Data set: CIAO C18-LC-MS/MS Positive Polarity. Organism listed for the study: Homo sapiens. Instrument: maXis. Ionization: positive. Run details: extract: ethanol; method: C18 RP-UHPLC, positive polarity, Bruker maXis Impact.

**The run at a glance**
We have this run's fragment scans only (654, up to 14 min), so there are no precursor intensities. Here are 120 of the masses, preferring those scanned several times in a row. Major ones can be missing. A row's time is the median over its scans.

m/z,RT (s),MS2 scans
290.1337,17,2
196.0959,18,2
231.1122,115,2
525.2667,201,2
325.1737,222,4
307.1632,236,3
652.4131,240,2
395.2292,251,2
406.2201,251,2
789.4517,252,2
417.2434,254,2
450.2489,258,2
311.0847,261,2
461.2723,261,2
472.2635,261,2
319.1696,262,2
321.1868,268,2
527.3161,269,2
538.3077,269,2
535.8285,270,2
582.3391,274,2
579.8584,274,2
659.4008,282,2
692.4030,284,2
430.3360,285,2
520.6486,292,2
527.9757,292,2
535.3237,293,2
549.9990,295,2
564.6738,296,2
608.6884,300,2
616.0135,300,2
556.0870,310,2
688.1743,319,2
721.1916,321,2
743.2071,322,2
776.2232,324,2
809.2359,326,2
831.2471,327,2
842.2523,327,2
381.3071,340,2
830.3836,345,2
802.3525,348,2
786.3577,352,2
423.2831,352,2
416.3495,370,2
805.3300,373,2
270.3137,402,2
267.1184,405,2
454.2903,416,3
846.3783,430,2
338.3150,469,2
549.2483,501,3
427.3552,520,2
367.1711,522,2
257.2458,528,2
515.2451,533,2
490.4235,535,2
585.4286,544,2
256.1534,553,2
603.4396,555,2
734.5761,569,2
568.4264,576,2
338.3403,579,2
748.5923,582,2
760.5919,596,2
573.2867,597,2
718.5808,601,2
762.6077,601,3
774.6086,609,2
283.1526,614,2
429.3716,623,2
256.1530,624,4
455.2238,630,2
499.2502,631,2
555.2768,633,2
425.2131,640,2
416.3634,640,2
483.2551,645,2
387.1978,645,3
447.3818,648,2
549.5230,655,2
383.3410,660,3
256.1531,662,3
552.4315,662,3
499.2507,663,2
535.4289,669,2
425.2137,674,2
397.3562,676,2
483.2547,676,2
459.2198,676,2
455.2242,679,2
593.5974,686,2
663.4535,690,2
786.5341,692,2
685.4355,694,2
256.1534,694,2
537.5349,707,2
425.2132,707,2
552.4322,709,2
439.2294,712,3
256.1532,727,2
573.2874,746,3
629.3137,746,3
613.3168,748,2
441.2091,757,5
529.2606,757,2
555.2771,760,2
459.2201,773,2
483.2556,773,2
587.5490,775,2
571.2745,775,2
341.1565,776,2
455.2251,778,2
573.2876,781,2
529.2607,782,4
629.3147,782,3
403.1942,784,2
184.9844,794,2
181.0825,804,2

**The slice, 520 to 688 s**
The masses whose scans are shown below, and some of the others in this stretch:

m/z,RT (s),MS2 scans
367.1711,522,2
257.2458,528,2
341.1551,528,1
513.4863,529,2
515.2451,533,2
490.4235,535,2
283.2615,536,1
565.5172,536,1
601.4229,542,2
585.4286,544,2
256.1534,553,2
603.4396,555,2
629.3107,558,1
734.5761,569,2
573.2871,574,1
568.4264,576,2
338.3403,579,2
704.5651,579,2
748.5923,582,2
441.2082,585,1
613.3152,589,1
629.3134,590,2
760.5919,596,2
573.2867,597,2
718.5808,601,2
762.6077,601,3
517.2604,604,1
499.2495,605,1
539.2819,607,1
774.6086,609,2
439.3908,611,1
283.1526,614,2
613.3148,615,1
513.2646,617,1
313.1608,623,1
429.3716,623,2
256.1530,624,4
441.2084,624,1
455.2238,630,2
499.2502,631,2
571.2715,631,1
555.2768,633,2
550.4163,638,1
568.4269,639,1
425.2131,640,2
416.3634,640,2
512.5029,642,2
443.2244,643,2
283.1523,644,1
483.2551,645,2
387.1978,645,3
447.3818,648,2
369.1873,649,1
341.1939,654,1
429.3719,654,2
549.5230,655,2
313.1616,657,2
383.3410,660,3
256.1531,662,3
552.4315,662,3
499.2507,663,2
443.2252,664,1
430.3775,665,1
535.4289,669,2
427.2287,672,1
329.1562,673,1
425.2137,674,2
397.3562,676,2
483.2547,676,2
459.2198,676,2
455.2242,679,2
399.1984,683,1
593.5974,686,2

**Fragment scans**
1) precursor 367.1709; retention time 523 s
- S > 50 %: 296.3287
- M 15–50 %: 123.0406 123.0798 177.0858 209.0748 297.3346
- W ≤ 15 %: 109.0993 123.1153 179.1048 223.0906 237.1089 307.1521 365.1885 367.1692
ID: Best ion formula, uncertain: C17H28NaO7+. This spectrum alone may not be enough to confirm it. Estimated probability 0.70.
Peaks:
  123.1153: C9H15+
  177.0858: C9H14NaO2+ loss of C8H14O5
  179.1048: C11H15O2+ loss of C6H13NaO5
  209.0748: C9H14NaO4+ loss of C8H14O3
  223.0906: C10H16NaO4+ loss of C7H12O3
  307.1521: C17H23O5+
  367.1692: C17H28NaO7+ precursor

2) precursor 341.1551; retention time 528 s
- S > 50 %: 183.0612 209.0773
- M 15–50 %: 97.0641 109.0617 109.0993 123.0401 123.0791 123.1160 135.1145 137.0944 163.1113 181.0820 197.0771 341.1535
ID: Best ion formula, uncertain: C15H26NaO7+. This spectrum alone may not be enough to confirm it. Estimated probability 0.65.
Peaks:
  97.0641: C6H9O+
  109.0617: C5H10NaO+
  123.1160: C9H15+
  137.0944: C9H13O+
  163.1113: C11H15O+
  209.0773: C9H14NaO4+ loss of C6H12O3
  341.1535: C15H26NaO7+ precursor

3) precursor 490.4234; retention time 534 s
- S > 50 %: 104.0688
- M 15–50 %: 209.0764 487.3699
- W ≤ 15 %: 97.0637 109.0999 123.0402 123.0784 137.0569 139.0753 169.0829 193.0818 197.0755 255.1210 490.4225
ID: Ranked ion formulas (unconfirmed): C31H56NO3+, score 0.62. Assuming C31H56NO3+: peaks explained: 193.0818 C11H13O3+, 169.0829 C9H13O3+, 139.0753 C8H11O2+, 137.0569 C8H9O2+, 109.0999 C8H13+, 104.0688 C4H10NO2+, 97.0637 C6H9O+. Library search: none.

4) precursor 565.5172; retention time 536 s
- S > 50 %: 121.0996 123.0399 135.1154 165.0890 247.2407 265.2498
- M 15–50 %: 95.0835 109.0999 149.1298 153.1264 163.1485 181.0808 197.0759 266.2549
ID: Best ion formula, uncertain: C36H69O4+. Estimated probability 0.62.
Peaks:
  95.0835: C7H11+
  109.0999: C8H13+
  121.0996: C9H13+
  135.1154: C10H15+
  149.1298: C11H17+
  153.1264: C10H17O+
  165.0890: C10H13O2+
  247.2407: C18H31+
  265.2498: C18H33O+

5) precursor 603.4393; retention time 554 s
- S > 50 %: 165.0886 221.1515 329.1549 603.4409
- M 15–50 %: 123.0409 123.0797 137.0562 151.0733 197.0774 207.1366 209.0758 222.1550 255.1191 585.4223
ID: Mass differences fit H2O to 585.4223. Formula: undetermined. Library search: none.

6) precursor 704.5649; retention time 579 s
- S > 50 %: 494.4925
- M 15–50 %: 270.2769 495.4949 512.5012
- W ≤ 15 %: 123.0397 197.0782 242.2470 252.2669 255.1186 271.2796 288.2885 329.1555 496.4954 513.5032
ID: Likely the lipid HexCer 33:0;O3 (C39H77NO9, [M+H]+). Estimated probability 0.83.
Peaks:
  197.0782: C10H13O4+
  242.2470: C15H32NO+
  252.2669: C17H34N+
  255.1186: C13H19O5+
  270.2769: C17H36NO+
  288.2885: C17H38NO2+
  329.1555: C16H25O7+
  494.4925: C32H64NO2+
  512.5012: C32H66NO3+ loss of C7H12O6

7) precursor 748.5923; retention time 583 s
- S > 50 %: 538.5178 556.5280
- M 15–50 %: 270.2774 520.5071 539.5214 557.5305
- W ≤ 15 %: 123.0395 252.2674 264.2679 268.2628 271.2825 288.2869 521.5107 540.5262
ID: Likely the lipid HexCer 35:0;O4 (C41H81NO10, [M+H]+). Estimated probability 0.89.
Peaks:
  252.2674: C17H34N+
  264.2679: C18H34N+
  268.2628: C17H34NO+
  270.2774: C17H36NO+
  288.2869: C17H38NO2+
  520.5071: C34H66NO2+
  538.5178: C34H68NO3+
  556.5280: C34H70NO4+ loss of C7H12O6

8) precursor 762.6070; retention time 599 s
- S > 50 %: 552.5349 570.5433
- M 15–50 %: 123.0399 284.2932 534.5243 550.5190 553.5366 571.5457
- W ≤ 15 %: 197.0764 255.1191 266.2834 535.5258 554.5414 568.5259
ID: Likely the lipid HexCer 36:0;O4 (C42H83NO10, [M+H]+). Estimated probability 0.79.
Peaks:
  255.1191: C13H19O5+
  266.2834: C18H36N+
  284.2932: C18H38NO+
  534.5243: C35H68NO2+
  550.5190: C35H68NO3+
  552.5349: C35H70NO3+
  568.5259: C35H70NO4+ loss of C7H14O6
  570.5433: C35H72NO4+ loss of C7H12O6

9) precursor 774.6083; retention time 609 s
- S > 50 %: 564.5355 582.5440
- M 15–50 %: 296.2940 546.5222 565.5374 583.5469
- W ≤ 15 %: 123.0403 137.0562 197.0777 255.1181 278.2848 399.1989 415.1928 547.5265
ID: Likely the lipid HexCer 37:1;O4 (C43H83NO10, [M+H]+). Estimated probability 0.82.
Peaks:
  197.0777: C10H13O4+
  255.1181: C13H19O5+
  296.2940: C19H38NO+
  399.1989: C20H31O8+
  415.1928: C20H31O9+
  546.5222: C36H68NO2+
  564.5355: C36H70NO3+
  582.5440: C36H72NO4+ loss of C7H12O6

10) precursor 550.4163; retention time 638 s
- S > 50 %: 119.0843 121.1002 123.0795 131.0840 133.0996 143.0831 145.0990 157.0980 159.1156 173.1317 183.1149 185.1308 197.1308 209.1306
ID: Small ions: 159.1156 C12H15+. Formula: undetermined. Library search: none.

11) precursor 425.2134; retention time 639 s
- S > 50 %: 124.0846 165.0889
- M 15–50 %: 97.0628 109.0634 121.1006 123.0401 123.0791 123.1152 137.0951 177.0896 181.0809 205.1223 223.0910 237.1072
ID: C20H34NaO8+; most likely C20H34O8 as [M+Na]+. No structure assigned. A better scan would help confirm this. Estimated probability 0.79.
Peaks:
  109.0634: C7H9O+
  121.1006: C9H13+
  123.1152: C9H15+
  137.0951: C9H13O+
  165.0889: C10H13O2+
  177.0896: C11H13O2+
  181.0809: C8H14NaO3+
  205.1223: C13H17O2+
  223.0910: C10H16NaO4+

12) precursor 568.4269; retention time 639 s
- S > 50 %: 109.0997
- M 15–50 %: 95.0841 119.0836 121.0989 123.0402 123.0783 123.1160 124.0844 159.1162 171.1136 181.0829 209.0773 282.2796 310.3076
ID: Small ions: 123.1160 C9H15+. Formula: undetermined. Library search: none.

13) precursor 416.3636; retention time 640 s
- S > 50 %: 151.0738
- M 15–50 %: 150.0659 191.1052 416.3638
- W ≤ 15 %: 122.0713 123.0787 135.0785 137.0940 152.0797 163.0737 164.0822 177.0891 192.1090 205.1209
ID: Ranked ion formulas (unconfirmed): C26H46N3O+, score 0.17. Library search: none.

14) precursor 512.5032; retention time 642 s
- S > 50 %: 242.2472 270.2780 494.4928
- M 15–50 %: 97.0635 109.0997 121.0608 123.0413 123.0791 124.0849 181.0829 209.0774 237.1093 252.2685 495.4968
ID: A weak lead: Cer 32:0;O2, C32H65NO3, [M+H]+.

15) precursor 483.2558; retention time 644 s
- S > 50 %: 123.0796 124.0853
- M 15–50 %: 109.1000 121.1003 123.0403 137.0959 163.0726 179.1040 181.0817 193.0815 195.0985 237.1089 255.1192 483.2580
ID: Small ions: 121.1003 C9H13+. Ranked ion formulas (unconfirmed): C23H40NaO9+, score 0.13. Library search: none.

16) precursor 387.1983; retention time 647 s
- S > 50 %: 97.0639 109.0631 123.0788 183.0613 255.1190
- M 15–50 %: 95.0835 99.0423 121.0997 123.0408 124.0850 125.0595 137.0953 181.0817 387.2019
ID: Best ion formula, uncertain: C17H32NaO8+. A better scan would help confirm this. Estimated probability 0.66.
Peaks:
  97.0639: C6H9O+
  109.0631: C7H9O+
  121.0997: C9H13+
  125.0595: C7H9O2+
  137.0953: C9H13O+
  181.0817: C8H14NaO3+
  255.1190: C11H20NaO5+ loss of C6H12O3

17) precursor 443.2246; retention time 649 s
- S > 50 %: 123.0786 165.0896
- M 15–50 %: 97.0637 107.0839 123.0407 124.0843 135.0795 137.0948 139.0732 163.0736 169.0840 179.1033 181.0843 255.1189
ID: Best ion formula, uncertain: C20H36NaO9+. A better scan would help confirm this. Estimated probability 0.70.
Peaks:
  97.0637: C6H9O+
  107.0839: C8H11+
  135.0795: C9H11O+
  137.0948: C9H13O+
  163.0736: C10H11O2+
  165.0896: C10H13O2+
  169.0840: C9H13O3+
  181.0843: C10H13O3+

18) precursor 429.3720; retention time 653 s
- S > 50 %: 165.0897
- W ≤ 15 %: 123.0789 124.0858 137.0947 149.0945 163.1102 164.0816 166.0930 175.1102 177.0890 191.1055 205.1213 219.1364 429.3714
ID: C29H49O2+; most likely C29H48O2 as [M+H]+. No structure assigned. Estimated probability 0.74.
Peaks:
  137.0947: C9H13O+
  149.0945: C10H13O+
  163.1102: C11H15O+
  165.0897: C10H13O2+
  175.1102: C12H15O+
  177.0890: C11H13O2+
  191.1055: C12H15O2+
  205.1213: C13H17O2+
  219.1364: C14H19O2+
  429.3714: C29H49O2+ precursor

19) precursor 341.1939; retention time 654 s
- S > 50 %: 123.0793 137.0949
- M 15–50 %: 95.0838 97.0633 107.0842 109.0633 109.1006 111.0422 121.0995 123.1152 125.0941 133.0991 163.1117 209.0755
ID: Small ions: 109.1006 C8H13+. Formula: undetermined. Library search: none.

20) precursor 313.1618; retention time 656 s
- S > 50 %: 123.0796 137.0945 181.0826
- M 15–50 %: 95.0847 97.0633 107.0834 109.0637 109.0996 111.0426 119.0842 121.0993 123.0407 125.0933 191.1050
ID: Ranked ion formulas (unconfirmed): C16H25O6+, score 0.44. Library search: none.

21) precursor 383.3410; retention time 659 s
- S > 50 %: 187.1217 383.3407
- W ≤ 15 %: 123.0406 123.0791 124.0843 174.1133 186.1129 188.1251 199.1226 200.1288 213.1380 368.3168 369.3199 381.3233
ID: Best ion formula, uncertain: C26H43N2+. Estimated probability 0.84.
Peaks:
  187.1217: C12H15N2+ loss of C14H28
  199.1226: C13H15N2+ loss of C13H28
  213.1380: C14H17N2+ loss of C12H26
  383.3407: C26H43N2+ precursor

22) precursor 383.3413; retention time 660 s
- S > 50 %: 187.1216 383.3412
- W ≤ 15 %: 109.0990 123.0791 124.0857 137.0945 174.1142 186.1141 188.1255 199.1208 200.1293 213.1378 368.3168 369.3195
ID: Best ion formula, uncertain: C26H43N2+. Estimated probability 0.82.
Peaks:
  187.1216: C12H15N2+ loss of C14H28
  199.1208: C13H15N2+ loss of C13H28
  213.1378: C14H17N2+ loss of C12H26
  383.3412: C26H43N2+ precursor

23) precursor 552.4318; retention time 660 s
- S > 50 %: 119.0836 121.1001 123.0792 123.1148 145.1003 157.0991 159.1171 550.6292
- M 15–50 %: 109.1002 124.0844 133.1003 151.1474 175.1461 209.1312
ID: Small ions: 151.1474 C11H19+, 133.1003 C10H13+. Formula: undetermined. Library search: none.

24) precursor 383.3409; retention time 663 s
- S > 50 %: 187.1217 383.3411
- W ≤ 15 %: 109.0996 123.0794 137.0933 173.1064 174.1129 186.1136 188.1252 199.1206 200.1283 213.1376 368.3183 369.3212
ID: Best ion formula, uncertain: C26H43N2+. Estimated probability 0.82.
Peaks:
  173.1064: C11H13N2+
  187.1217: C12H15N2+ loss of C14H28
  199.1206: C13H15N2+ loss of C13H28
  213.1376: C14H17N2+ loss of C12H26
  383.3411: C26H43N2+ precursor

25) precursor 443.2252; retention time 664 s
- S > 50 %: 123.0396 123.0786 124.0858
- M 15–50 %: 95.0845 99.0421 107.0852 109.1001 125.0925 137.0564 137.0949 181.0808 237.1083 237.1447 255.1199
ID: Best ion formula, uncertain: C20H36NaO9+. A better scan would help confirm this. Estimated probability 0.72.
Peaks:
  95.0845: C7H11+
  107.0852: C8H11+
  109.1001: C8H13+
  125.0925: C6H14NaO+
  137.0949: C9H13O+
  181.0808: C8H14NaO3+

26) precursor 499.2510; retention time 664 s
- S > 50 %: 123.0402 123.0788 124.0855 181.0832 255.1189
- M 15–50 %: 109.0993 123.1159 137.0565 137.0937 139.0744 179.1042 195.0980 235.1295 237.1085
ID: Best ion formula, uncertain: C23H40NaO10+. Estimated probability 0.56.
Peaks:
  123.1159: C9H15+
  139.0744: C8H11O2+

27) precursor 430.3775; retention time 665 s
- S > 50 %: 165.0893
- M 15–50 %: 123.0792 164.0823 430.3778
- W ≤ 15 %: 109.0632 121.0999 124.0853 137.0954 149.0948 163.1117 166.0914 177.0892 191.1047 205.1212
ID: Ranked ion formulas (unconfirmed): C27H48N3O+, score 0.21. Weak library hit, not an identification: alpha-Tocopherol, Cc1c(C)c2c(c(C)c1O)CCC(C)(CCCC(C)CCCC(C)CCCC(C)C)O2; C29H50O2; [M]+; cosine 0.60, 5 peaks.

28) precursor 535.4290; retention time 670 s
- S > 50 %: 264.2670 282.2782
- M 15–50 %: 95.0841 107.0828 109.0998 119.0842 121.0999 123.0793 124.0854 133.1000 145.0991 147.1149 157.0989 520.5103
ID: Ranked ion formulas (unconfirmed): C28H59N2O7+, score 0.21. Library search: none.

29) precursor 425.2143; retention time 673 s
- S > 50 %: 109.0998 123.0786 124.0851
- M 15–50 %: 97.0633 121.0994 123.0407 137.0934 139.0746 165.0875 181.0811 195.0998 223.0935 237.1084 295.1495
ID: C20H34NaO8+; most likely C20H34O8 as [M+Na]+. No structure assigned. A better scan would help confirm this. Estimated probability 0.79.
Peaks:
  97.0633: C6H9O+
  109.0998: C8H13+
  121.0994: C9H13+
  139.0746: C8H11O2+
  181.0811: C8H14NaO3+
  195.0998: C11H15O3+

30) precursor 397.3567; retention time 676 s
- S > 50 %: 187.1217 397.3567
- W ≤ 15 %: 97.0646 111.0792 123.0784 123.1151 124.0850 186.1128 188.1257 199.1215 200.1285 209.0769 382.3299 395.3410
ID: Ranked ion formulas (unconfirmed): C27H45N2+, score 0.25. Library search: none.

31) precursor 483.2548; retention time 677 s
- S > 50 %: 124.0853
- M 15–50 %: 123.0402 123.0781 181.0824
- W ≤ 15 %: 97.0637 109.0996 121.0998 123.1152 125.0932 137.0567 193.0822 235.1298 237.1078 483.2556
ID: Ranked ion formulas (unconfirmed): C20H39N2O11+, score 0.08. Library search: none.

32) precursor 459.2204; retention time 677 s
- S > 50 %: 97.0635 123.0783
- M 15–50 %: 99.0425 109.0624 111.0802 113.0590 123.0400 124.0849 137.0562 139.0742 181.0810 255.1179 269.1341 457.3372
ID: Best ion formula, uncertain: C20H36NaO10+. This ion alone may not settle the call. Estimated probability 0.56.
Peaks:
  97.0635: C6H9O+
  99.0425: C5H7O2+
  111.0802: C7H11O+
  113.0590: C6H9O2+
  137.0562: C6H10NaO2+
  139.0742: C8H11O2+
  181.0810: C8H14NaO3+

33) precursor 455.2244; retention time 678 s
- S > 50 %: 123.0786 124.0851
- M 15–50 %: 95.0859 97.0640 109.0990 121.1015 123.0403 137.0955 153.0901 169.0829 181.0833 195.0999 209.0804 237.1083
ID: Best ion formula, uncertain: C21H36NaO9+. This spectrum alone may not be enough to confirm it. Estimated probability 0.54.
Peaks:
  95.0859: C7H11+
  97.0640: C6H9O+
  121.1015: C9H13+
  137.0955: C9H13O+
  153.0901: C9H13O2+
  195.0999: C11H15O3+
  209.0804: C11H13O4+

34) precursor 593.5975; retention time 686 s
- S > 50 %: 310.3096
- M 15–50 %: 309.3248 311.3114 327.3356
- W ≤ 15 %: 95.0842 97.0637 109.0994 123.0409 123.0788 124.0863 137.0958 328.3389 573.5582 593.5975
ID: [M+H]+ of C38H76N2O2; a weak lead is CCCCCCCCCCCCCCCCCC(=O)NCCNC(=O)CCCCCCCCCCCCCCCCC or something close to it. Estimated probability 0.66.
Peaks:
  95.0842: C7H11+
  97.0637: C6H9O+
  109.0994: C8H13+
  137.0958: C9H13O+
  309.3248: C20H41N2+
  310.3096: C20H40NO+
  327.3356: C20H43N2O+
  593.5975: C38H77N2O2+ precursor

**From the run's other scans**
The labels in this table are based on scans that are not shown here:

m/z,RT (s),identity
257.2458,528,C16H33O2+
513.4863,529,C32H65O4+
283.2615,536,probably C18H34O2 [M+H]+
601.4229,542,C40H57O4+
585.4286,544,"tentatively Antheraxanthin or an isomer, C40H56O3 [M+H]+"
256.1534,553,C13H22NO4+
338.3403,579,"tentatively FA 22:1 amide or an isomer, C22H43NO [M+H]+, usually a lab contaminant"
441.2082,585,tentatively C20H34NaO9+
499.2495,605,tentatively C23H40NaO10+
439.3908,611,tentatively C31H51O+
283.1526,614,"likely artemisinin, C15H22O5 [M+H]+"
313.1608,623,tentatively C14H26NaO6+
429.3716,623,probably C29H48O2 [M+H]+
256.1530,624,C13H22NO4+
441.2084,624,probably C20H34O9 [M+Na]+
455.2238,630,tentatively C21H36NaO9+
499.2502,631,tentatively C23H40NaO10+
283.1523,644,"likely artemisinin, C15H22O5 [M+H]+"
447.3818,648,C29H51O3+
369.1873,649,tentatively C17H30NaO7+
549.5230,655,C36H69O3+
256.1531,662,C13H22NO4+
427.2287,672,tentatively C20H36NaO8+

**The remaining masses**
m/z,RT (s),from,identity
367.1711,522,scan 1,tentatively C17H28NaO7+
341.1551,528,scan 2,tentatively C15H26NaO7+
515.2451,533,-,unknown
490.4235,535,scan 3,unknown
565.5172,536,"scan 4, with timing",probably [2M+H]+ of the molecule that gives 283.2615 (C18H34O2)
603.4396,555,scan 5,unknown
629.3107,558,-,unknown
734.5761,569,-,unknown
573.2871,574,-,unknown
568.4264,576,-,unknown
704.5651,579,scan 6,"likely HexCer 33:0;O3, C39H77NO9 [M+H]+"
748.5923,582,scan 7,"likely HexCer 35:0;O4, C41H81NO10 [M+H]+"
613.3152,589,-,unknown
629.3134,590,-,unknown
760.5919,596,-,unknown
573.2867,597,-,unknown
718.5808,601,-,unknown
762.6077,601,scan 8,"likely HexCer 36:0;O4, C42H83NO10 [M+H]+"
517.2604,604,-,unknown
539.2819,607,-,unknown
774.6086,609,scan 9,"likely HexCer 37:1;O4, C43H83NO10 [M+H]+"
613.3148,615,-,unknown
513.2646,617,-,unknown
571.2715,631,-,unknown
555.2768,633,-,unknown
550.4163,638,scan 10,unknown
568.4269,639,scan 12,unknown
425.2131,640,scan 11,probably C20H34O8 [M+Na]+
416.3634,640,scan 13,unknown
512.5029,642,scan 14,"tentatively Cer 32:0;O2, C32H65NO3 [M+H]+"
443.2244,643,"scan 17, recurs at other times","tentatively C20H36NaO9+ (perhaps background, or a peak's tail)"
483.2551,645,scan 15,unknown
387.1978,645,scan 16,tentatively C17H32NaO8+
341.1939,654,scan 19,unknown
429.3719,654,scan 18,probably C29H48O2 [M+H]+
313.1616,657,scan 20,unknown
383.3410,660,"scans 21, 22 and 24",tentatively C26H43N2+
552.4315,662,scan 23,unknown
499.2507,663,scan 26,tentatively C23H40NaO10+
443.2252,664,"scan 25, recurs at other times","tentatively C20H36NaO9+ (perhaps background, or a peak's tail)"
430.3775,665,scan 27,unknown
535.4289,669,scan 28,unknown
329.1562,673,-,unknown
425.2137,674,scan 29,probably C20H34O8 [M+Na]+
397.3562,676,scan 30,unknown
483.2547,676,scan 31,unknown
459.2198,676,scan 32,tentatively C20H36NaO10+
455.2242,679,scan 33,tentatively C21H36NaO9+
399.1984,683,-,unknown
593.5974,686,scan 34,"tentatively CCCCCCCCCCCCCCCCCC(=O)NCCNC(=O)CCCCCCCCCCCCCCCCC or an isomer, C38H76N2O2 [M+H]+, usually a lab contaminant"

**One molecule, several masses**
- At 536 s, 2 masses probably come from one molecule, C18H34O2: 283.2615 [M+H]+ and 565.5172 [2M+H]+.